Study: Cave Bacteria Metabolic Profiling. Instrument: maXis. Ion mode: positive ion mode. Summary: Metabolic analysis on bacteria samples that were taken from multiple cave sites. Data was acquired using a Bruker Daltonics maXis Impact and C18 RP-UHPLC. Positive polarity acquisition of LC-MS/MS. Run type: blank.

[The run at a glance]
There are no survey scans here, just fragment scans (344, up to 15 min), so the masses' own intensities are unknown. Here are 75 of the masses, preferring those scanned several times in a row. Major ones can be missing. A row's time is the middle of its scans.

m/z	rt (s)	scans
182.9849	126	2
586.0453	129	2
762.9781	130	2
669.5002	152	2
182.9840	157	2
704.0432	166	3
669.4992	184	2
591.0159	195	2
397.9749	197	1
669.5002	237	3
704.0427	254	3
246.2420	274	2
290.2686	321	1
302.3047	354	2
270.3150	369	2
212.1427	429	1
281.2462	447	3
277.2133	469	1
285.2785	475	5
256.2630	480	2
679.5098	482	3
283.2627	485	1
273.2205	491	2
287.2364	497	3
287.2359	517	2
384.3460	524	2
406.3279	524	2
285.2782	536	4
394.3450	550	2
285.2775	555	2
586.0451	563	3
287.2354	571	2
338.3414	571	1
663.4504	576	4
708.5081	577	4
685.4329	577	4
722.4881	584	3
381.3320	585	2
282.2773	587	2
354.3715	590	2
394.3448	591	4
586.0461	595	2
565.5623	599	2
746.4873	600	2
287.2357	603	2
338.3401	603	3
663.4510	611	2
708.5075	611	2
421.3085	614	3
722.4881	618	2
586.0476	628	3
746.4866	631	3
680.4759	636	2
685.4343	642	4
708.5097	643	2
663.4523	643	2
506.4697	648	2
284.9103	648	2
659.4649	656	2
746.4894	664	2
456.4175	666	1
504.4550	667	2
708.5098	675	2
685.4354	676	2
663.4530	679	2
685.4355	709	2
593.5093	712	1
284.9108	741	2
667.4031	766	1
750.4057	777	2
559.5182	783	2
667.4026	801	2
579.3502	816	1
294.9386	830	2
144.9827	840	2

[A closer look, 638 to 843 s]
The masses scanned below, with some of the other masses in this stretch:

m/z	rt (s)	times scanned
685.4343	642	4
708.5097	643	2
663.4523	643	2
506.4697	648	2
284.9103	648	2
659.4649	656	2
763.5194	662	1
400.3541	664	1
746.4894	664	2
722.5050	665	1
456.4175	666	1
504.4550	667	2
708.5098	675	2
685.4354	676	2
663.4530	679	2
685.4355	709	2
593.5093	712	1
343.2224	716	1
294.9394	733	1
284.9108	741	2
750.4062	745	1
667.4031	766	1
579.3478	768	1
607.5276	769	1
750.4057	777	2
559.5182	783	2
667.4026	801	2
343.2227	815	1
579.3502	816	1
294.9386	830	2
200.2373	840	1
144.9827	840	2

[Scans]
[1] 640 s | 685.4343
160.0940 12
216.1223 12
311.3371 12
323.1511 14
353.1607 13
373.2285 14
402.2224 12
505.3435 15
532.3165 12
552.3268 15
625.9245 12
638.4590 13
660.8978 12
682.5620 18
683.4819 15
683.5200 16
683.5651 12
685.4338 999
Ion formula C42H63NaO4P+; adduct and structure open. Another ion of the same compound would help confirm this.

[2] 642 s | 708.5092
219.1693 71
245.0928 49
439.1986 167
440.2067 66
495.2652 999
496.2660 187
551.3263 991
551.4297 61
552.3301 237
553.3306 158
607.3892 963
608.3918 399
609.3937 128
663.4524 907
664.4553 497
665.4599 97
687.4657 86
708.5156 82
Precursor loses C2H7N to 663.4524. Tentative formulas, best first: C40H70NO9+ 0.09. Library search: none.

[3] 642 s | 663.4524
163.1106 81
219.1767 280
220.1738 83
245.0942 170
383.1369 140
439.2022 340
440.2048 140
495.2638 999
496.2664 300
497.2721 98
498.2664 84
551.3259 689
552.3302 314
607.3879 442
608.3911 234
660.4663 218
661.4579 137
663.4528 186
Level 3: C42H63O4P | [M+H]+ | Tris(2,4-di-tert-butylphenyl)phosphate or isomer | CC(C)(C)c1ccc(OP(=O)(Oc2ccc(C(C)(C)C)cc2C(C)(C)C)Oc2ccc(C(C)(C)C)cc2C(C)(C)C)c(C(C)(C)C)c1. (Organic acids and derivatives > Organic phosphoric acids and derivatives).
Fragment ions:
663.4528 = precursor
607.3879 = C38H56O4P+ loss of C4H8
551.3259 = C34H48O4P+
495.2638 = C30H40O4P+
439.2022 = C26H32O4P+
383.1369 = C22H24O4P+

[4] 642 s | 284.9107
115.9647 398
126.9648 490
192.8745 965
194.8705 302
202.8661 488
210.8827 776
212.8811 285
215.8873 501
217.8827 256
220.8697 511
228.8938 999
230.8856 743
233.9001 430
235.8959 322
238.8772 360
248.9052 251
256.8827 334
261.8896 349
Reads as inorganic or metal-containing ion. A better scan would help confirm this.

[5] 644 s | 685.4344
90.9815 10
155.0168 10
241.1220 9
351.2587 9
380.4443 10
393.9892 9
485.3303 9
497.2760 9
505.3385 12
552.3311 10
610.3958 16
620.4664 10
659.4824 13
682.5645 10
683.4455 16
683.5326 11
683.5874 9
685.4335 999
Appears at about the same time as scan 3, and together they fit one molecule, C42H63O4P, as [M+H]+ there and [M+Na]+ here. So this ion is probably C42H63NaO4P+.

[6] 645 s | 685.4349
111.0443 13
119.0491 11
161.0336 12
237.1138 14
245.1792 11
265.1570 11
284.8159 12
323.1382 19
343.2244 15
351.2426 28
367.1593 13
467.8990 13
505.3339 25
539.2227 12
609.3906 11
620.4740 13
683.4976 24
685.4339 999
Elutes with scan 3, and together they fit one molecule, C42H63O4P, as [M+H]+ there and [M+Na]+ here. So this ion is probably C42H63NaO4P+.

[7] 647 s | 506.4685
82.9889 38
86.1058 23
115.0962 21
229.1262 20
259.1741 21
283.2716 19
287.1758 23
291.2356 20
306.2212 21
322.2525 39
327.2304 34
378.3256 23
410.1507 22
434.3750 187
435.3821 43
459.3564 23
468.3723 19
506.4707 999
By mass alone: 115.0962 C4H11N4+. No formula scored well. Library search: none.

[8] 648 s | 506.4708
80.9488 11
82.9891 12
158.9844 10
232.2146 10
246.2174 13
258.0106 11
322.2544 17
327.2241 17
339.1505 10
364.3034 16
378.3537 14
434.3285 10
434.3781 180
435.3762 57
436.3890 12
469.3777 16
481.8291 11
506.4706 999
Tentative composition C36H60N+. Class: Benzene and substituted derivatives.
Fragment ions:
506.4706 = precursor
436.3890 = C31H50N+ loss of C5H10
434.3781 = C31H48N+ loss of C5H12
364.3034 = C26H38N+
322.2544 = C23H32N+

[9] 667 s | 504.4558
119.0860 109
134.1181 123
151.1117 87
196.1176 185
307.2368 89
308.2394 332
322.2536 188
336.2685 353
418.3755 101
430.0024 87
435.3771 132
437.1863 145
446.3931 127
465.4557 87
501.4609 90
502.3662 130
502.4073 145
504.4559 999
By mass alone: 134.1181 C6H16NO2+. No formula scored well. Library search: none.

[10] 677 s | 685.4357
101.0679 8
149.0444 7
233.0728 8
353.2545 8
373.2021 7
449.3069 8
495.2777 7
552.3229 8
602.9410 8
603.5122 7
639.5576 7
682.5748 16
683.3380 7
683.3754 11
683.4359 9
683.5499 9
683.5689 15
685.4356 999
Ion formula C42H63NaO4P+; adduct and structure open. Another ion of the same compound would help confirm this.

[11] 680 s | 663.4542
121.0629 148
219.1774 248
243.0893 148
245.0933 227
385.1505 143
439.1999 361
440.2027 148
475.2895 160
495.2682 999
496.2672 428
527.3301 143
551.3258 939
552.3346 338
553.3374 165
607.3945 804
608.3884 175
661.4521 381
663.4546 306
Likely Tris(2,4-di-tert-butylphenyl)phosphate, CC(C)(C)c1ccc(OP(=O)(Oc2ccc(C(C)(C)C)cc2C(C)(C)C)Oc2ccc(C(C)(C)C)cc2C(C)(C)C)c(C(C)(C)C)c1 (C42H63O4P, [M+H]+). Class: Organic phosphoric acids and derivatives.
Structure candidates for C42H63O4P [M+H]+, most likely first:
0.79 Tris(2,4-di-tert-butylphenyl)phosphate, CC(C)(C)c1ccc(OP(=O)(Oc2ccc(C(C)(C)C)cc2C(C)(C)C)Oc2ccc(C(C)(C)C)cc2C(C)(C)C)c(C(C)(C)C)c1
0.04 tris(2,6-ditert-butylphenyl) phosphate, CC(C)(C)c1cccc(C(C)(C)C)c1OP(=O)(Oc1c(C(C)(C)C)cccc1C(C)(C)C)Oc1c(C(C)(C)C)cccc1C(C)(C)C
0.04 tris(2,5-ditert-butylphenyl) phosphate, CC(C)(C)c1ccc(C(C)(C)C)c(OP(=O)(Oc2cc(C(C)(C)C)ccc2C(C)(C)C)Oc2cc(C(C)(C)C)ccc2C(C)(C)C)c1
0.03 CC(C)(C)c1cc(OP(=O)(Oc2ccc(C(C)(C)C)cc2C(C)(C)C)Oc2ccc(C(C)(C)C)cc2C(C)(C)C)cc(C(C)(C)C)c1
0.10 none of these
Fragment ions:
607.3945 = C38H56O4P+ loss of C4H8
551.3258 = C34H48O4P+
527.3301 = C32H48O4P+
495.2682 = C30H40O4P+
439.1999 = C26H32O4P+
245.0933 = C11H18O4P+

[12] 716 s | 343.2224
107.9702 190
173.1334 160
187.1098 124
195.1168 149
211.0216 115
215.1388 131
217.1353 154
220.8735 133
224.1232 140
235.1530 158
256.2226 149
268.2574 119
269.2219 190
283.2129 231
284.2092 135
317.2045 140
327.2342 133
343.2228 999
Precursor loses C2H2O3 to 269.2219. No formula scored well. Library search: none.

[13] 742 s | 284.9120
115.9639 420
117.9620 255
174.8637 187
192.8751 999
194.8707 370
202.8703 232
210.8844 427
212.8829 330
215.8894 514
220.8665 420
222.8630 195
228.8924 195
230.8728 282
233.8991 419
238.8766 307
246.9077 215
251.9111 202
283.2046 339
Reads as inorganic or metal-containing ion.

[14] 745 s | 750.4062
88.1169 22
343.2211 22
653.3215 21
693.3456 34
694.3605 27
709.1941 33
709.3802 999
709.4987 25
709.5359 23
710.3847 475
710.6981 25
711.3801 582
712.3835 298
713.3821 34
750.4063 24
Tentative formulas, best first: C39H60NO13+ 0.20. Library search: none.

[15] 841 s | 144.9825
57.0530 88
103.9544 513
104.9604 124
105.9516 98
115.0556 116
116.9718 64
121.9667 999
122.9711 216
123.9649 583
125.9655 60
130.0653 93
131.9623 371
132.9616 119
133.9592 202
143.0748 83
Reads as inorganic or metal-containing ion.

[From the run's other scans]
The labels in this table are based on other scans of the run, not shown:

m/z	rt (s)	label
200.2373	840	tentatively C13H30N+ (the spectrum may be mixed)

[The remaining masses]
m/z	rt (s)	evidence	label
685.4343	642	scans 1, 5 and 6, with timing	probably [M+Na]+ of the molecule that gives 663.4523 (tentatively Tris(2,4-di-tert-butylphenyl)phosphate or an isomer), usually a lab contaminant
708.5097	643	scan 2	not assigned
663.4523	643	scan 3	tentatively Tris(2,4-di-tert-butylphenyl)phosphate or an isomer, C42H63O4P [M+H]+, usually a lab contaminant
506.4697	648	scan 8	tentatively C36H60N+
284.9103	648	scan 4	probably an inorganic or metal-containing ion
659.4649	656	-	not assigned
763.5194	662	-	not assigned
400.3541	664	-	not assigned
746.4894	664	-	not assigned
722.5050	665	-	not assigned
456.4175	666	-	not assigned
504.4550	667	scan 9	not assigned
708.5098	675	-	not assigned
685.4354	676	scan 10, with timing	probably [M+Na]+ of the molecule that gives 663.4530 (likely Tris(2,4-di-tert-butylphenyl)phosphate), usually a lab contaminant
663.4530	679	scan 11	likely Tris(2,4-di-tert-butylphenyl)phosphate, C42H63O4P [M+H]+, usually a lab contaminant
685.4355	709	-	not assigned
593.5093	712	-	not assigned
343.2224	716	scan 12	not assigned
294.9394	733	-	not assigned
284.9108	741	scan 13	probably an inorganic or metal-containing ion
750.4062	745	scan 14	not assigned
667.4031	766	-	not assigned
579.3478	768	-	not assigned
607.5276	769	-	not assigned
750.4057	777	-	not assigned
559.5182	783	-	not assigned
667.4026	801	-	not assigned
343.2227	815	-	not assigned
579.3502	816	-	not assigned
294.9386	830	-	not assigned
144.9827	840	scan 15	probably an inorganic or metal-containing ion

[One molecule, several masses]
- At 643 s, 2 masses probably come from one molecule, tentatively Tris(2,4-di-tert-butylphenyl)phosphate or an isomer (C42H63O4P), usually a lab contaminant: 663.4523 [M+H]+ and 685.4343 [M+Na]+.
- At 679 s, 2 masses probably come from one molecule, likely Tris(2,4-di-tert-butylphenyl)phosphate (C42H63O4P), usually a lab contaminant: 663.4530 [M+H]+ and 685.4354 [M+Na]+.